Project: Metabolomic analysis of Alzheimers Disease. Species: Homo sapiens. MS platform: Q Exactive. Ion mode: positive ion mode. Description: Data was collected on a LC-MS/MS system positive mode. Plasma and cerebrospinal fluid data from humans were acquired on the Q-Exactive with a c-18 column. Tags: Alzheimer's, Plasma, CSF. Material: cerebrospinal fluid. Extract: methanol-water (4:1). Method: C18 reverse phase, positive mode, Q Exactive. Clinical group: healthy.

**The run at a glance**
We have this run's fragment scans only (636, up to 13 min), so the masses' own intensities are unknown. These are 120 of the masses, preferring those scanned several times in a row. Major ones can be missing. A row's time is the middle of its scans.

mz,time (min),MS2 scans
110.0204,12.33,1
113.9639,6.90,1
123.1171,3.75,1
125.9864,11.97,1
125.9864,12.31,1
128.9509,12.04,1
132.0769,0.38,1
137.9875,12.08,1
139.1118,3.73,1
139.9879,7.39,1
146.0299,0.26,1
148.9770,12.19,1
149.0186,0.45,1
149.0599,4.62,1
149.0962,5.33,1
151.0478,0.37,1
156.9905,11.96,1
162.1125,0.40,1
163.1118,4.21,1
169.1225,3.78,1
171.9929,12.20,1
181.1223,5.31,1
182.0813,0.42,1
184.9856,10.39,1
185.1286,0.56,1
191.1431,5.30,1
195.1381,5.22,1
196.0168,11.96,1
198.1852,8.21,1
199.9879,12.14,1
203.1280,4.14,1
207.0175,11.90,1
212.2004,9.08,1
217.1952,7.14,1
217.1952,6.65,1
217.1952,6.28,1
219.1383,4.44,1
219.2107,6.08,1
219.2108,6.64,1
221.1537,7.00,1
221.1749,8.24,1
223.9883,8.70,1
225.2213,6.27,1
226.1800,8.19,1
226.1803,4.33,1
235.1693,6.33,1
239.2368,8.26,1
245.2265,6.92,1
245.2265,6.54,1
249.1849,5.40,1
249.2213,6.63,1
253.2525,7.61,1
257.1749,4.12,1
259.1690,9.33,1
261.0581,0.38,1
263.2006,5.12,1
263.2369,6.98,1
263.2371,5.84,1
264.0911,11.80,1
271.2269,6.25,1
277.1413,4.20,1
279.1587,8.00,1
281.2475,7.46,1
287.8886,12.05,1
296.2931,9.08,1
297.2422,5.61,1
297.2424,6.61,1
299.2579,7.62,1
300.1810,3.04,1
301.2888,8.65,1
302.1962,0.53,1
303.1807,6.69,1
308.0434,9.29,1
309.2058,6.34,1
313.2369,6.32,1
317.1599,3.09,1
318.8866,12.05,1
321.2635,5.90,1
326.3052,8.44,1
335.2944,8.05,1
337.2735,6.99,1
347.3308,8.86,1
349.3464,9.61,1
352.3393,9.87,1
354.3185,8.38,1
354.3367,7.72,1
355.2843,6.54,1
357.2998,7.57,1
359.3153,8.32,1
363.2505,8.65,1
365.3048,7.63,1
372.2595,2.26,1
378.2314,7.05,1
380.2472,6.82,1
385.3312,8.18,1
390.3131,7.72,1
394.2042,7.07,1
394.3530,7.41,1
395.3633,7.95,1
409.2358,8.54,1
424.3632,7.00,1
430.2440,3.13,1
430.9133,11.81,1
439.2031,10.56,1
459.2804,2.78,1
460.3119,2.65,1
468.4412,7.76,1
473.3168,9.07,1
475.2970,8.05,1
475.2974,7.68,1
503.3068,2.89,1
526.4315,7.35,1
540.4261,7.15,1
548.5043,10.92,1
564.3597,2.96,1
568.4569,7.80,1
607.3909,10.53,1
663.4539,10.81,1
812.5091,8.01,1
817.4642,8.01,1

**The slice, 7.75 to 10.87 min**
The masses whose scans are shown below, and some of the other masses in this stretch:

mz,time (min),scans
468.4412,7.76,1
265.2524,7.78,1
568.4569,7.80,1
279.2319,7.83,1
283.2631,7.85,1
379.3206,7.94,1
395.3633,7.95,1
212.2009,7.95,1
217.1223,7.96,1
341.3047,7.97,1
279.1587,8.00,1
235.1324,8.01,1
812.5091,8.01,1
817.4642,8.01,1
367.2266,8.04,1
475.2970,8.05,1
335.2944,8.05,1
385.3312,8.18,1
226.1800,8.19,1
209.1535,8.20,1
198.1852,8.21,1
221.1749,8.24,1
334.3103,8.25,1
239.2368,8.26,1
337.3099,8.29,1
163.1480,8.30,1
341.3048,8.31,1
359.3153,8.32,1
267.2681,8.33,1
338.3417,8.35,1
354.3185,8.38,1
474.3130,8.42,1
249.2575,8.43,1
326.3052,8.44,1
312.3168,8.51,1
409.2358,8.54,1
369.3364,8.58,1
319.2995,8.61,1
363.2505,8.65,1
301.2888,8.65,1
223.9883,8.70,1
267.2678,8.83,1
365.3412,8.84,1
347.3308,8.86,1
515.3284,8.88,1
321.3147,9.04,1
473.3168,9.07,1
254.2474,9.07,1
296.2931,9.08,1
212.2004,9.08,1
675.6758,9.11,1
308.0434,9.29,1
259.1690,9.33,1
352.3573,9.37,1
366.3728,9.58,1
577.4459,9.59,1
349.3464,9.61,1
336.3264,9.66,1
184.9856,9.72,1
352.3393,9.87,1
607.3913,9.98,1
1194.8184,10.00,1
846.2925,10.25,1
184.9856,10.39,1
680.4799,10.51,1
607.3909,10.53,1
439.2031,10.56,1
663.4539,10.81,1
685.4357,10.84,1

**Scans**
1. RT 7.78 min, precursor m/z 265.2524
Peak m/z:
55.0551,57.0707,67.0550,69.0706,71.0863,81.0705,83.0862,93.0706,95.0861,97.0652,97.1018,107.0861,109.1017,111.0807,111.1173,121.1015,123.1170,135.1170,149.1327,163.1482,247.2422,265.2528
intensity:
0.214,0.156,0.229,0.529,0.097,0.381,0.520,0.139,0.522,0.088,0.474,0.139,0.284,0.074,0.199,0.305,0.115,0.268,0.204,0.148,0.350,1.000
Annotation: The ion is C18H33O+. Likely class: Fatty Acyls.
Peaks: 265.2528 = precursor | 247.2422 = C18H31+ loss of H2O | 163.1482 = C12H19+ | 149.1327 = C11H17+ | 135.1170 = C10H15+ | 123.1170 = C9H15+ | 121.1015 = C9H13+ | 111.1173 = C8H15+ | 111.0807 = C7H11O+ | 109.1017 = C8H13+ | 107.0861 = C8H11+ | 97.1018 = C7H13+ | 97.0652 = C6H9O+ | 95.0861 = C7H11+ | 93.0706 = C7H9+ | 83.0862 = C6H11+ | 81.0705 = C6H9+ | 71.0863 = C5H11+ | 69.0706 = C5H9+ | 67.0550 = C5H7+ | 57.0707 = C4H9+ | 55.0551 = C4H7+

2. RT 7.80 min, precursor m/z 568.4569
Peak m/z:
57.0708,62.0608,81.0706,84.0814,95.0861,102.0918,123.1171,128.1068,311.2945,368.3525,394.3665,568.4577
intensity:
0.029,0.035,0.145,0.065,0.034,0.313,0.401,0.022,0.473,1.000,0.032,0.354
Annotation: Likely formula C33H61NO6 ([M+H]+, ion C33H62NO6+).
Peaks: 568.4577 = precursor | 368.3525 = C23H46NO2+ | 123.1171 = C9H15+ | 102.0918 = C5H12NO+ | 84.0814 = C5H10N+ | 81.0706 = C6H9+
Structure candidates for C33H61NO6 [M+H]+, most likely first: 0.22 CCCCCCCCCCCCCCCCCC(=O)OCCN1C(C)(C)CC(OC(=O)CCC(=O)O)CC1(C)C (in silico) | 0.78 none of these

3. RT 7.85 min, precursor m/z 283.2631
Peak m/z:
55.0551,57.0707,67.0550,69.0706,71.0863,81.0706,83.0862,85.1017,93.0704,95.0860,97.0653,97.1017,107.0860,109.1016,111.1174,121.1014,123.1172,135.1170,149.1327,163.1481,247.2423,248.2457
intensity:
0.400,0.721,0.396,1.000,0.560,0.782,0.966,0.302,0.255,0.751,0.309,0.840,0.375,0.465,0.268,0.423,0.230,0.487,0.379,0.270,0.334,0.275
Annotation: The ion is C18H35O2+. Likely class: Fatty Acyls.
Peaks: 247.2423 = C18H31+ loss of 2 H2O | 149.1327 = C11H17+ | 135.1170 = C10H15+ | 123.1172 = C9H15+ | 121.1014 = C9H13+ | 111.1174 = C8H15+ | 109.1016 = C8H13+ | 107.0860 = C8H11+ | 97.1017 = C7H13+ | 97.0653 = C6H9O+ | 95.0860 = C7H11+ | 93.0704 = C7H9+ | 85.1017 = C6H13+ | 83.0862 = C6H11+ | 81.0706 = C6H9+ | 71.0863 = C5H11+ | 69.0706 = C5H9+ | 67.0550 = C5H7+ | 57.0707 = C4H9+ | 55.0551 = C4H7+

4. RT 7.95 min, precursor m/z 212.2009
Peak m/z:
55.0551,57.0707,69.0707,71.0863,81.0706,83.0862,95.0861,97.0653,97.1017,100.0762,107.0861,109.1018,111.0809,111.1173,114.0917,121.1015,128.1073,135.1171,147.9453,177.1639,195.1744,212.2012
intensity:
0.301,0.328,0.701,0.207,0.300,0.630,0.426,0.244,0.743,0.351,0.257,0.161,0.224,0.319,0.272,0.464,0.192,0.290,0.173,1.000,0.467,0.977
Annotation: The ion is C13H26NO+.
Peaks: 212.2012 = precursor | 195.1744 = C13H23O+ loss of NH3 | 177.1639 = C13H21+ loss of H2O + NH3 | 135.1171 = C10H15+ | 128.1073 = C7H14NO+ loss of C6H12 | 114.0917 = C6H12NO+ loss of C7H14 | 111.1173 = C8H15+ | 111.0809 = C7H11O+ | 109.1018 = C8H13+ | 107.0861 = C8H11+ | 100.0762 = C5H10NO+ | 97.1017 = C7H13+ | 97.0653 = C6H9O+ | 95.0861 = C7H11+ | 83.0862 = C6H11+ | 81.0706 = C6H9+ | 71.0863 = C5H11+ | 69.0707 = C5H9+ | 57.0707 = C4H9+ | 55.0551 = C4H7+

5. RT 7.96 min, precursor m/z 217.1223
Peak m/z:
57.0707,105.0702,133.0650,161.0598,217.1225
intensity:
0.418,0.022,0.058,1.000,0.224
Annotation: The ion is C14H17O2+.
Peaks: 217.1225 = precursor | 161.0598 = C10H9O2+ loss of C4H8 | 133.0650 = C9H9O+ loss of C5H8O | 57.0707 = C4H9+

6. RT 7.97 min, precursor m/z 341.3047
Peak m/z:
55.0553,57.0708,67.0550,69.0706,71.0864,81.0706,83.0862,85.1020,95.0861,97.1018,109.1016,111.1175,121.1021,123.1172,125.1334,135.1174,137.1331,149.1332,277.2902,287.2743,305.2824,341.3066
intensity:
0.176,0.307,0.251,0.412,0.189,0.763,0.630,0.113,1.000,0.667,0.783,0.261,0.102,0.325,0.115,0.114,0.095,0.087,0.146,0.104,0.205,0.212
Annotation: The ion is C21H41O3+.
Peaks: 341.3066 = precursor | 287.2743 = C21H35+ loss of 3 H2O | 277.2902 = C20H37+ loss of CH2O2 + H2O | 149.1332 = C11H17+ | 137.1331 = C10H17+ | 135.1174 = C10H15+ | 125.1334 = C9H17+ | 123.1172 = C9H15+ | 121.1021 = C9H13+ | 111.1175 = C8H15+ | 109.1016 = C8H13+ | 97.1018 = C7H13+ | 95.0861 = C7H11+ | 85.1020 = C6H13+ | 83.0862 = C6H11+ | 81.0706 = C6H9+ | 71.0864 = C5H11+ | 69.0706 = C5H9+ | 67.0550 = C5H7+ | 57.0708 = C4H9+ | 55.0553 = C4H7+
Structure candidates for C21H40O3 [M+H]+, most likely first: 0.14 (2-heptadec-8-enyl-1,3-dioxolan-4-yl)methanol, CCCCCCCCC=CCCCCCCCC1OCC(CO)O1 | 0.86 none of these

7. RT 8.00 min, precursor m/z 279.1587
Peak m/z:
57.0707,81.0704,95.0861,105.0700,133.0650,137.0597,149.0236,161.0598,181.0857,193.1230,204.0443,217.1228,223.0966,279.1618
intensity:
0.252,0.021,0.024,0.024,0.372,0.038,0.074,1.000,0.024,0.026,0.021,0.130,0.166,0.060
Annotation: Likely formula C16H22O4 ([M+H]+, ion C16H23O4+).
Peaks: 279.1618 = precursor | 223.0966 = C12H15O4+ loss of C4H8 | 217.1228 = C14H17O2+ loss of C2H6O2 | 161.0598 = C10H9O2+ | 149.0236 = C8H5O3+ | 133.0650 = C9H9O+ | 57.0707 = C4H9+

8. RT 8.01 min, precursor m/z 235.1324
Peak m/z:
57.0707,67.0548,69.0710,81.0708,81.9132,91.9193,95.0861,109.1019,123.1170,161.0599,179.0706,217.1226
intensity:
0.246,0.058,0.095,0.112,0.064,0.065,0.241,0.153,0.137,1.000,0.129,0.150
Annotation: The ion is C14H19O3+.
Peaks: 217.1226 = C14H17O2+ loss of H2O | 179.0706 = C10H11O3+ loss of C4H8 | 161.0599 = C10H9O2+ loss of C4H10O | 123.1170 = C9H15+ | 109.1019 = C8H13+ | 95.0861 = C7H11+ | 81.0708 = C6H9+ | 69.0710 = C5H9+ | 67.0548 = C5H7+ | 57.0707 = C4H9+

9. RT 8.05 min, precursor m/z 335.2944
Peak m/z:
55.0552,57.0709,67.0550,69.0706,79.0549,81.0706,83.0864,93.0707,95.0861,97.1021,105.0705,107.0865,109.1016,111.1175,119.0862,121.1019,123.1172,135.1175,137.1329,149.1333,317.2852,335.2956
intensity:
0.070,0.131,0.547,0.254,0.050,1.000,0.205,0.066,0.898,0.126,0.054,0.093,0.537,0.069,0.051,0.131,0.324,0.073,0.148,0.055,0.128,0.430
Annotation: The ion is C22H39O2+. Likely class: Fatty Acyls.
Peaks: 335.2956 = precursor | 317.2852 = C22H37O+ loss of H2O | 149.1333 = C11H17+ | 137.1329 = C10H17+ | 135.1175 = C10H15+ | 123.1172 = C9H15+ | 121.1019 = C9H13+ | 119.0862 = C9H11+ | 111.1175 = C8H15+ | 109.1016 = C8H13+ | 107.0865 = C8H11+ | 105.0705 = C8H9+ | 97.1021 = C7H13+ | 95.0861 = C7H11+ | 93.0707 = C7H9+ | 83.0864 = C6H11+ | 81.0706 = C6H9+ | 79.0549 = C6H7+ | 69.0706 = C5H9+ | 67.0550 = C5H7+ | 57.0709 = C4H9+ | 55.0552 = C4H7+

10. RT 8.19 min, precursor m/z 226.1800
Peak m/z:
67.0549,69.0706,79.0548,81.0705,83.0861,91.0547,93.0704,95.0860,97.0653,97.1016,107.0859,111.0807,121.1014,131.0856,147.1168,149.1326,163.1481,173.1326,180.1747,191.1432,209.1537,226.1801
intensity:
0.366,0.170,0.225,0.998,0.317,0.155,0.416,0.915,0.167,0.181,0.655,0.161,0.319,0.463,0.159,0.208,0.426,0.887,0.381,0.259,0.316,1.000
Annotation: Level 3: related to the [M+H-H2O]+ ion of Brassylic acid, O=C(O)CCCCCCCCCCCC(=O)O, with +HN -O (-0.9840 Da). Ion formula C13H24NO2+. Suggests O replaced by NH (such as acid to amide). The link is tentative.
Peaks: 226.1801 = precursor | 209.1537 = C13H21O2+ loss of NH3 | 191.1432 = C13H19O+ loss of H2O + NH3 | 180.1747 = C12H22N+ loss of CH2O2 | 173.1326 = C13H17+ loss of 2 H2O + NH3 | 163.1481 = C12H19+ loss of CH5NO2 | 149.1326 = C11H17+ loss of C2H7NO2 | 147.1168 = C11H15+ | 131.0856 = C10H11+ | 121.1014 = C9H13+ | 111.0807 = C7H11O+ | 107.0859 = C8H11+ | 97.1016 = C7H13+ | 97.0653 = C6H9O+ | 95.0860 = C7H11+ | 93.0704 = C7H9+ | 91.0547 = C7H7+ | 83.0861 = C6H11+ | 81.0705 = C6H9+ | 79.0548 = C6H7+

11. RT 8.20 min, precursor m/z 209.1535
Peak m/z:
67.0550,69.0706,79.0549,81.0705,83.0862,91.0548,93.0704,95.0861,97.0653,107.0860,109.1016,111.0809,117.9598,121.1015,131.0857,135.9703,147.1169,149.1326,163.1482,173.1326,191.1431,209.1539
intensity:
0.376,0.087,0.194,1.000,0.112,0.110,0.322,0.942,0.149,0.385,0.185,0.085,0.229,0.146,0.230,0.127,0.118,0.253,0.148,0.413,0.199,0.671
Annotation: The ion is C13H21O2+.
Peaks: 209.1539 = precursor | 191.1431 = C13H19O+ loss of H2O | 173.1326 = C13H17+ loss of 2 H2O | 163.1482 = C12H19+ loss of CH2O2 | 149.1326 = C11H17+ loss of C2H4O2 | 147.1169 = C11H15+ loss of C2H6O2 | 131.0857 = C10H11+ | 121.1015 = C9H13+ loss of C4H8O2 | 111.0809 = C7H11O+ loss of C6H10O | 109.1016 = C8H13+ | 107.0860 = C8H11+ | 97.0653 = C6H9O+ | 95.0861 = C7H11+ | 93.0704 = C7H9+ | 91.0548 = C7H7+ | 83.0862 = C6H11+ | 81.0705 = C6H9+ | 79.0549 = C6H7+ | 69.0706 = C5H9+ | 67.0550 = C5H7+

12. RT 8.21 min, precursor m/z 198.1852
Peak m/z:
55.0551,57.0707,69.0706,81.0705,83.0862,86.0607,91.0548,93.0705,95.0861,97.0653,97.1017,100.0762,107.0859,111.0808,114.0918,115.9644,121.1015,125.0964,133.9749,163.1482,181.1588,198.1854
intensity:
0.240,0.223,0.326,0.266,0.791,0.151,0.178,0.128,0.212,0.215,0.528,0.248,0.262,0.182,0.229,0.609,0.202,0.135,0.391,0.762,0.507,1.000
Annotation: The ion is C12H24NO+. Likely class: Fatty Acyls.
Peaks: 198.1854 = precursor | 181.1588 = C12H21O+ loss of NH3 | 163.1482 = C12H19+ loss of H2O + NH3 | 125.0964 = C8H13O+ loss of C4H11N | 121.1015 = C9H13+ | 114.0918 = C6H12NO+ loss of C6H12 | 111.0808 = C7H11O+ loss of C5H13N | 107.0859 = C8H11+ | 100.0762 = C5H10NO+ loss of C7H14 | 97.1017 = C7H13+ | 97.0653 = C6H9O+ | 95.0861 = C7H11+ | 93.0705 = C7H9+ | 91.0548 = C7H7+ | 86.0607 = C4H8NO+ | 83.0862 = C6H11+ | 81.0705 = C6H9+ | 69.0706 = C5H9+ | 57.0707 = C4H9+ | 55.0551 = C4H7+

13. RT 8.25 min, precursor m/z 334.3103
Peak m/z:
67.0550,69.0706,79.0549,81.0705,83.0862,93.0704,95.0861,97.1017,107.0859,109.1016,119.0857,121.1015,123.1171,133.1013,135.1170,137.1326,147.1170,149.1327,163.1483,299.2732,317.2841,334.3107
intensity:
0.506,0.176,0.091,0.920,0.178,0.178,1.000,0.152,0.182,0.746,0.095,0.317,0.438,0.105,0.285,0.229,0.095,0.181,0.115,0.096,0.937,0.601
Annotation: The ion is C22H40NO+. Likely class: Fatty Acyls.
Peaks: 334.3107 = precursor | 317.2841 = C22H37O+ loss of NH3 | 163.1483 = C12H19+ | 149.1327 = C11H17+ | 147.1170 = C11H15+ | 137.1326 = C10H17+ | 135.1170 = C10H15+ | 133.1013 = C10H13+ | 123.1171 = C9H15+ | 121.1015 = C9H13+ | 119.0857 = C9H11+ | 109.1016 = C8H13+ | 107.0859 = C8H11+ | 97.1017 = C7H13+ | 95.0861 = C7H11+ | 93.0704 = C7H9+ | 83.0862 = C6H11+ | 81.0705 = C6H9+ | 79.0549 = C6H7+ | 69.0706 = C5H9+ | 67.0550 = C5H7+

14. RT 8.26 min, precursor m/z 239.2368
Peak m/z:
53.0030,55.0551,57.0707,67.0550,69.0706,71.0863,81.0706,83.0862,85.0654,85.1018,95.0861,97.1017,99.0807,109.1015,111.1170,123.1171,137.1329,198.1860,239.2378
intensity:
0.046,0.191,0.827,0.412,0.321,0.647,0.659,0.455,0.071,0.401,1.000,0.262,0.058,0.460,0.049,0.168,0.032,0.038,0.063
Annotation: The ion is C16H31O+. Likely class: Fatty Acyls.
Peaks: 239.2378 = precursor | 123.1171 = C9H15+ | 111.1170 = C8H15+ | 109.1015 = C8H13+ | 99.0807 = C6H11O+ | 97.1017 = C7H13+ | 95.0861 = C7H11+ | 85.1018 = C6H13+ | 85.0654 = C5H9O+ | 83.0862 = C6H11+ | 81.0706 = C6H9+ | 71.0863 = C5H11+ | 69.0706 = C5H9+ | 67.0550 = C5H7+ | 57.0707 = C4H9+ | 55.0551 = C4H7+

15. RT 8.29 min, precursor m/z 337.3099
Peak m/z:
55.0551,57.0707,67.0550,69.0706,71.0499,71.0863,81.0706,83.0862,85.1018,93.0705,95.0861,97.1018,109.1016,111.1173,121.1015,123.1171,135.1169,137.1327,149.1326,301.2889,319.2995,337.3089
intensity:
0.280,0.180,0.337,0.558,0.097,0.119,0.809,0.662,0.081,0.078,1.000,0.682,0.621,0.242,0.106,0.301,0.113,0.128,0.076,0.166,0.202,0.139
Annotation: The ion is C22H41O2+. Likely class: Fatty Acyls.
Peaks: 337.3089 = precursor | 149.1326 = C11H17+ | 137.1327 = C10H17+ | 135.1169 = C10H15+ | 123.1171 = C9H15+ | 121.1015 = C9H13+ | 111.1173 = C8H15+ | 109.1016 = C8H13+ | 97.1018 = C7H13+ | 95.0861 = C7H11+ | 93.0705 = C7H9+ | 85.1018 = C6H13+ | 83.0862 = C6H11+ | 81.0706 = C6H9+ | 71.0863 = C5H11+ | 71.0499 = C4H7O+ | 69.0706 = C5H9+ | 67.0550 = C5H7+ | 57.0707 = C4H9+ | 55.0551 = C4H7+

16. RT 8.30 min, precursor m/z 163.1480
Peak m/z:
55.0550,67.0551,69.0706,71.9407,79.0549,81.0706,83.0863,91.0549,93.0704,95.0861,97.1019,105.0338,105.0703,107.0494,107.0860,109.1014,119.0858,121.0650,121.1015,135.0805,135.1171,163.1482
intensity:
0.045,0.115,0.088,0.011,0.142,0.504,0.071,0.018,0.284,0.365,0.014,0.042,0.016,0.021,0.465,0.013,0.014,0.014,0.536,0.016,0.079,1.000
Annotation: The ion is C12H19+.
Peaks: 163.1482 = precursor | 135.1171 = C10H15+ loss of C2H4 | 121.1015 = C9H13+ loss of C3H6 | 107.0860 = C8H11+ loss of C4H8 | 95.0861 = C7H11+ loss of C5H8 | 93.0704 = C7H9+ loss of C5H10 | 83.0863 = C6H11+ loss of C6H8 | 81.0706 = C6H9+ loss of C6H10 | 79.0549 = C6H7+ loss of C6H12 | 69.0706 = C5H9+ loss of C7H10 | 67.0551 = C5H7+ loss of C7H12 | 55.0550 = C4H7+

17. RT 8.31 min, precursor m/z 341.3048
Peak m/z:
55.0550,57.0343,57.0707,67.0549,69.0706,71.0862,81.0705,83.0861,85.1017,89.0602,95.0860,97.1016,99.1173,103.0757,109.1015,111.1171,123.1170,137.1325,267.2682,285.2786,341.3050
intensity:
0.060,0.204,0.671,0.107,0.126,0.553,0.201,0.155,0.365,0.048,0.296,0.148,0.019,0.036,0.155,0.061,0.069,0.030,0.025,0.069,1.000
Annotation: The ion is C21H41O3+. Likely class: Glycerolipids.
Peaks: 341.3050 = precursor | 137.1325 = C10H17+ | 123.1170 = C9H15+ | 111.1171 = C8H15+ | 109.1015 = C8H13+ | 103.0757 = C5H11O2+ | 97.1016 = C7H13+ | 95.0860 = C7H11+ | 85.1017 = C6H13+ | 83.0861 = C6H11+ | 81.0705 = C6H9+ | 71.0862 = C5H11+ | 69.0706 = C5H9+ | 67.0549 = C5H7+ | 57.0707 = C4H9+ | 57.0343 = C3H5O+ | 55.0550 = C4H7+

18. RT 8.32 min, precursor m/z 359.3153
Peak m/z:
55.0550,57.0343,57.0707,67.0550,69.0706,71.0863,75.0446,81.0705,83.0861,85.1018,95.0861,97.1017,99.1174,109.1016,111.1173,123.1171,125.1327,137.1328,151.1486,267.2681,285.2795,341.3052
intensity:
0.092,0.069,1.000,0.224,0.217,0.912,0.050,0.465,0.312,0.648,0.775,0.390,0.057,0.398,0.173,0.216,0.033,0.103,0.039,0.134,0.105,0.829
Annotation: Lipid MG 18:0 (C21H42O4, [M+H]+), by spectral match.
Peaks: 285.2795 = C18H37O2+ loss of C3H6O2 | 151.1486 = C11H19+ | 137.1328 = C10H17+ | 125.1327 = C9H17+ | 123.1171 = C9H15+ | 111.1173 = C8H15+ | 109.1016 = C8H13+ | 99.1174 = C7H15+ | 97.1017 = C7H13+ | 95.0861 = C7H11+ | 85.1018 = C6H13+ | 83.0861 = C6H11+ | 81.0705 = C6H9+ | 75.0446 = C3H7O2+ | 71.0863 = C5H11+ | 69.0706 = C5H9+ | 67.0550 = C5H7+ | 57.0707 = C4H9+ | 57.0343 = C3H5O+ | 55.0550 = C4H7+

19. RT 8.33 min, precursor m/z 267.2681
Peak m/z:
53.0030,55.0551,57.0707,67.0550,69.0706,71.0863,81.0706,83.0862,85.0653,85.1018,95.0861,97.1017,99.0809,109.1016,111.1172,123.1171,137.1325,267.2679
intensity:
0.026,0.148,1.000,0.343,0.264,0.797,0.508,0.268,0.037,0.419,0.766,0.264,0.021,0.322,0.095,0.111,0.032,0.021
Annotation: The ion is C18H35O+. Likely class: Fatty Acyls.
Peaks: 267.2679 = precursor | 123.1171 = C9H15+ | 111.1172 = C8H15+ | 109.1016 = C8H13+ | 97.1017 = C7H13+ | 95.0861 = C7H11+ | 85.1018 = C6H13+ | 83.0862 = C6H11+ | 81.0706 = C6H9+ | 71.0863 = C5H11+ | 69.0706 = C5H9+ | 67.0550 = C5H7+ | 57.0707 = C4H9+ | 55.0551 = C4H7+

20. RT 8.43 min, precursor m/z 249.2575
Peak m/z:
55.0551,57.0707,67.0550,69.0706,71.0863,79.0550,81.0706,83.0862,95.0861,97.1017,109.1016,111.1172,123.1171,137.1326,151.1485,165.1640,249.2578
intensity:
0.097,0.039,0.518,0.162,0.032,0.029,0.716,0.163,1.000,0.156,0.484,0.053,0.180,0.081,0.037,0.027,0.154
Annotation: The ion is C18H33+.
Peaks: 249.2578 = precursor | 137.1326 = C10H17+ | 123.1171 = C9H15+ | 111.1172 = C8H15+ | 109.1016 = C8H13+ | 97.1017 = C7H13+ | 95.0861 = C7H11+ | 83.0862 = C6H11+ | 81.0706 = C6H9+ | 69.0706 = C5H9+ | 67.0550 = C5H7+ | 55.0551 = C4H7+

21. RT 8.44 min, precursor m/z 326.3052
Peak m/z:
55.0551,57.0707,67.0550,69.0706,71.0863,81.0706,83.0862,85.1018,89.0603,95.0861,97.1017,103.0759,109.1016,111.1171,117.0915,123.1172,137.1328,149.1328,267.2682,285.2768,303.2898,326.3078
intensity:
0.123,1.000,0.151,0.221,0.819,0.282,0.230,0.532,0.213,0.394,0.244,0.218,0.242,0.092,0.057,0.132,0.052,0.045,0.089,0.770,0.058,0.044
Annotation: The ion is C20H40NO2+.
Peaks: 326.3078 = precursor | 149.1328 = C11H17+ | 137.1328 = C10H17+ | 123.1172 = C9H15+ | 117.0915 = C6H13O2+ | 111.1171 = C8H15+ | 109.1016 = C8H13+ | 103.0759 = C5H11O2+ | 97.1017 = C7H13+ | 95.0861 = C7H11+ | 85.1018 = C6H13+ | 83.0862 = C6H11+ | 81.0706 = C6H9+ | 71.0863 = C5H11+ | 69.0706 = C5H9+ | 67.0550 = C5H7+ | 57.0707 = C4H9+ | 55.0551 = C4H7+

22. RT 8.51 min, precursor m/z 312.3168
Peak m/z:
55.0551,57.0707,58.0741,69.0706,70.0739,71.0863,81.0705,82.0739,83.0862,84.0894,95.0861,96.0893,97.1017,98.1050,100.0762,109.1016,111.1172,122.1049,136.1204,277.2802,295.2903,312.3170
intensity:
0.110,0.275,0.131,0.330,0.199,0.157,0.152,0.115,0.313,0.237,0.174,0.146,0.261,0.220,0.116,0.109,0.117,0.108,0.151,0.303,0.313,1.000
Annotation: Neutral losses: NH3 to 295.2903, H2O + NH3 to 277.2802. By mass alone: 111.1172 C8H15+, 109.1016 C8H13+, 100.0762 C5H10NO+, 97.1017 C7H13+, 95.0861 C7H11+, 83.0862 C6H11+, 81.0705 C6H9+, 71.0863 C5H11+, 69.0706 C5H9+.

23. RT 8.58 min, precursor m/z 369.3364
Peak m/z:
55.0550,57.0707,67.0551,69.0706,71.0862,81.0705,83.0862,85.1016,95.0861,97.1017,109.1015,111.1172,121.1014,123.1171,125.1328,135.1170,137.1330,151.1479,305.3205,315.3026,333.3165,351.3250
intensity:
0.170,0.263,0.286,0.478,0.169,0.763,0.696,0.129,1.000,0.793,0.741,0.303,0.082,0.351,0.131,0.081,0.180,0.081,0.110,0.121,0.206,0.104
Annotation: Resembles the [M+H]+ spectrum of FA 22:1 (m/z 339.3258); the precursor differs by +CH2O. So [M+H]+ of C23H44O3.
Peaks: 333.3165 = C23H41O+ loss of 2 H2O | 151.1479 = C11H19+ | 137.1330 = C10H17+ | 135.1170 = C10H15+ | 125.1328 = C9H17+ | 123.1171 = C9H15+ | 121.1014 = C9H13+ | 111.1172 = C8H15+ | 109.1015 = C8H13+ | 97.1017 = C7H13+ | 95.0861 = C7H11+ | 85.1016 = C6H13+ | 83.0862 = C6H11+ | 81.0705 = C6H9+ | 71.0862 = C5H11+ | 69.0706 = C5H9+ | 67.0551 = C5H7+ | 57.0707 = C4H9+ | 55.0550 = C4H7+

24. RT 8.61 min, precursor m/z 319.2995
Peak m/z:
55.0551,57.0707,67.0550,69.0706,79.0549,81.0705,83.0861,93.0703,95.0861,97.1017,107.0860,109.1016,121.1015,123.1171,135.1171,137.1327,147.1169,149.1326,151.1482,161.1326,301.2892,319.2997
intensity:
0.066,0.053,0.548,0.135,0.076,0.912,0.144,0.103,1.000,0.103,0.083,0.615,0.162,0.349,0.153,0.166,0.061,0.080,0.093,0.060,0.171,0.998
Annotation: The ion is C22H39O+.
Peaks: 319.2997 = precursor | 301.2892 = C22H37+ loss of H2O | 161.1326 = C12H17+ | 151.1482 = C11H19+ | 149.1326 = C11H17+ | 147.1169 = C11H15+ | 137.1327 = C10H17+ | 135.1171 = C10H15+ | 123.1171 = C9H15+ | 121.1015 = C9H13+ | 109.1016 = C8H13+ | 107.0860 = C8H11+ | 97.1017 = C7H13+ | 95.0861 = C7H11+ | 93.0703 = C7H9+ | 83.0861 = C6H11+ | 81.0705 = C6H9+ | 79.0549 = C6H7+ | 69.0706 = C5H9+ | 67.0550 = C5H7+ | 57.0707 = C4H9+ | 55.0551 = C4H7+

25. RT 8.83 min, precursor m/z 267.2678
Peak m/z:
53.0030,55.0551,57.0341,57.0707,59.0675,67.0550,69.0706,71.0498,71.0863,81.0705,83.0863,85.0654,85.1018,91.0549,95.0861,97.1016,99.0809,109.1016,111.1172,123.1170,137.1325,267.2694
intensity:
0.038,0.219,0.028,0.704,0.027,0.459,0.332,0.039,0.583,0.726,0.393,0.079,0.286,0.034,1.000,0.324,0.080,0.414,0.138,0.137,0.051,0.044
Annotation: The ion is C18H35O+. Likely class: Fatty Acyls.
Peaks: 267.2694 = precursor | 137.1325 = C10H17+ | 123.1170 = C9H15+ | 111.1172 = C8H15+ | 109.1016 = C8H13+ | 99.0809 = C6H11O+ | 97.1016 = C7H13+ | 95.0861 = C7H11+ | 85.1018 = C6H13+ | 85.0654 = C5H9O+ | 83.0863 = C6H11+ | 81.0705 = C6H9+ | 71.0863 = C5H11+ | 69.0706 = C5H9+ | 67.0550 = C5H7+ | 57.0707 = C4H9+ | 55.0551 = C4H7+

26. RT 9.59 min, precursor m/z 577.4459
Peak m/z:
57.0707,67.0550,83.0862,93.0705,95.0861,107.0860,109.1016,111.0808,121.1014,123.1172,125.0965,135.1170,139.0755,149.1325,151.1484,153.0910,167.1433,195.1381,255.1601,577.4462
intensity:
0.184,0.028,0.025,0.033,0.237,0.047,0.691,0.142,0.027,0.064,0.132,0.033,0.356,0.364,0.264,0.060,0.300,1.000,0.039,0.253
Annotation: Ion formula probably C35H61O6+.
Peaks: 577.4462 = precursor | 195.1381 = C12H19O2+ | 167.1433 = C11H19O+ | 153.0910 = C9H13O2+ | 151.1484 = C11H19+ | 149.1325 = C11H17+ | 139.0755 = C8H11O2+ | 125.0965 = C8H13O+ | 123.1172 = C9H15+ | 111.0808 = C7H11O+ | 109.1016 = C8H13+ | 107.0860 = C8H11+ | 95.0861 = C7H11+ | 57.0707 = C4H9+

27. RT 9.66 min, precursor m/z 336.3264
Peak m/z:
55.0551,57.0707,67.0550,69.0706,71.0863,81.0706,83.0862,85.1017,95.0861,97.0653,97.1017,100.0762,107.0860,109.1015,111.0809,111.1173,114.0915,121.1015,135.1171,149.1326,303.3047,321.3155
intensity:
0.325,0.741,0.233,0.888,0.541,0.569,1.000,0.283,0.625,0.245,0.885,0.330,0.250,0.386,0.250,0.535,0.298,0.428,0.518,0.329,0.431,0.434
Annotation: A weak lead: FA 22:2 amide, C22H41NO, [M+H]+.
Peaks: 149.1326 = C11H17+ | 135.1171 = C10H15+ | 121.1015 = C9H13+ | 114.0915 = C6H12NO+ | 111.1173 = C8H15+ | 111.0809 = C7H11O+ | 109.1015 = C8H13+ | 107.0860 = C8H11+ | 100.0762 = C5H10NO+ | 97.1017 = C7H13+ | 97.0653 = C6H9O+ | 95.0861 = C7H11+ | 85.1017 = C6H13+ | 83.0862 = C6H11+ | 81.0706 = C6H9+ | 71.0863 = C5H11+ | 69.0706 = C5H9+ | 67.0550 = C5H7+ | 57.0707 = C4H9+ | 55.0551 = C4H7+

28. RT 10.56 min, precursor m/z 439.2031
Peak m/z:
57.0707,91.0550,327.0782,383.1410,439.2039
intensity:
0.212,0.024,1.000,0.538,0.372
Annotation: Likely formula C26H31O4P ([M+H]+, ion C26H32O4P+).

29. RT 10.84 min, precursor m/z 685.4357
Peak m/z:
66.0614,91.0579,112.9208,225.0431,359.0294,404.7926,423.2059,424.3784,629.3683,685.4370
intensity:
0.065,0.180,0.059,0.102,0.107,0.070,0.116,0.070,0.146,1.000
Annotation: The ion is C42H63NaO4P+. This ion alone may not settle the call.

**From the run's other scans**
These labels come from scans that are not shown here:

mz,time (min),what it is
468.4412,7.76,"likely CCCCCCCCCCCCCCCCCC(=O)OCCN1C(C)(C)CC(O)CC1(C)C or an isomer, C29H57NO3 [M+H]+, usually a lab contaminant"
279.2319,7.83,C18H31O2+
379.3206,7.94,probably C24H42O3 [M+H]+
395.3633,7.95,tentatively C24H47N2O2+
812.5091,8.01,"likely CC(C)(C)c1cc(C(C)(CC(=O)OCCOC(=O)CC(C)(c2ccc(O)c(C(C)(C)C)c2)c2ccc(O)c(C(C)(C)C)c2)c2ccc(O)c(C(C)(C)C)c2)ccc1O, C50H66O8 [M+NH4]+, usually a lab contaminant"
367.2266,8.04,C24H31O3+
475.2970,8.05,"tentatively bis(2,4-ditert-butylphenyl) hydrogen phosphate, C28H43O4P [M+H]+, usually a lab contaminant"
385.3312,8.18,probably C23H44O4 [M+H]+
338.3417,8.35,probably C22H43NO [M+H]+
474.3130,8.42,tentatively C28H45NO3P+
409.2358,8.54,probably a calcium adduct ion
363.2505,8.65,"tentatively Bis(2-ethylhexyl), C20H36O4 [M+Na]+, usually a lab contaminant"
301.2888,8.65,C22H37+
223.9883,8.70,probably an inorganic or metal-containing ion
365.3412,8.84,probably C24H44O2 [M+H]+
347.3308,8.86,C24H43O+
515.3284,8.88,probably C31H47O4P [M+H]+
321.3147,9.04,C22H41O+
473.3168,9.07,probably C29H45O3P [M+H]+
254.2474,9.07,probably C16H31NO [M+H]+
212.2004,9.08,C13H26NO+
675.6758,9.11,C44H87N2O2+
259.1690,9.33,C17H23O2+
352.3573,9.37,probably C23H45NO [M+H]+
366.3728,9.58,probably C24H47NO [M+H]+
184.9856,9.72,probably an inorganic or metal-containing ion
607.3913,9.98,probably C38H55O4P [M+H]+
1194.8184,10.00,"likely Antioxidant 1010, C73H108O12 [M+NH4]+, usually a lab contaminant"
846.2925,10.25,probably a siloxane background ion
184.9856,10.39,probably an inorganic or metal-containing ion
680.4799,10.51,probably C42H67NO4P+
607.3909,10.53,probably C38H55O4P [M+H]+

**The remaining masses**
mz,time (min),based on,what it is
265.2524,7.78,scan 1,C18H33O+
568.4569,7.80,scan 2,probably C33H61NO6 [M+H]+
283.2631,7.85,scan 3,C18H35O2+
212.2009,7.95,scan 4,C13H26NO+
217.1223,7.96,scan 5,C14H17O2+
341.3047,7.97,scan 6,C21H41O3+
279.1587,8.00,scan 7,probably C16H22O4 [M+H]+
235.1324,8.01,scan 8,C14H19O3+
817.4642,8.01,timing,"probably [M+Na]+ of the molecule that gives 812.5091 (C50H66O8), usually a lab contaminant"
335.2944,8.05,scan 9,C22H39O2+
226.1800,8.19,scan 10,C13H24NO2+
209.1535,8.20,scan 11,C13H21O2+
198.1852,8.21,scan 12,C12H24NO+
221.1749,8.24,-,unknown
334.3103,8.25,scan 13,C22H40NO+
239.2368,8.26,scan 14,C16H31O+
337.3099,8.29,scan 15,C22H41O2+
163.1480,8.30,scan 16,C12H19+
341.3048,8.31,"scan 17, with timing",probably [M+H-H2O]+ of the molecule that gives 359.3153 (putatively MG 18:0)
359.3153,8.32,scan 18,"putatively MG 18:0, C21H42O4 [M+H]+"
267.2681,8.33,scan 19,C18H35O+
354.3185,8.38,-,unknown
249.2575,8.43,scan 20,C18H33+
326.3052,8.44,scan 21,C20H40NO2+
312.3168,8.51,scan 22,unknown
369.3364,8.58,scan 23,probably C23H44O3 [M+H]+
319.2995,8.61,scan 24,C22H39O+
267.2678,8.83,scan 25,C18H35O+
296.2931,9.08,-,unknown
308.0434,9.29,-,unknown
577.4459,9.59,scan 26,tentatively C35H61O6+
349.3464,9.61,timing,probably [M+H-NH3]+ of the molecule that gives 366.3728 (C24H47NO)
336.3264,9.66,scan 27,"tentatively FA 22:2 amide, C22H41NO [M+H]+, usually a lab contaminant"
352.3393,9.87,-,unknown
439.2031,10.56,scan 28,probably C26H31O4P [M+H]+
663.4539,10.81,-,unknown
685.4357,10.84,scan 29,probably C42H63NaO4P+

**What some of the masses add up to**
- At 8.01 min, 2 masses probably come from one molecule, likely CC(C)(C)c1cc(C(C)(CC(=O)OCCOC(=O)CC(C)(c2ccc(O)c(C(C)(C)C)c2)c2ccc(O)c(C(C)(C)C)c2)c2ccc(O)c(C(C)(C)C)c2)ccc1O (C50H66O8), usually a lab contaminant: 812.5091 [M+NH4]+ and 817.4642 [M+Na]+.
- At 8.32 min, 2 masses probably come from one molecule, putatively MG 18:0 (C21H42O4): 359.3153 [M+H]+ and 341.3048 [M+H-H2O]+.
- At 9.58 min, 2 masses probably come from one molecule, C24H47NO: 366.3728 [M+H]+ and 349.3464 [M+H-NH3]+.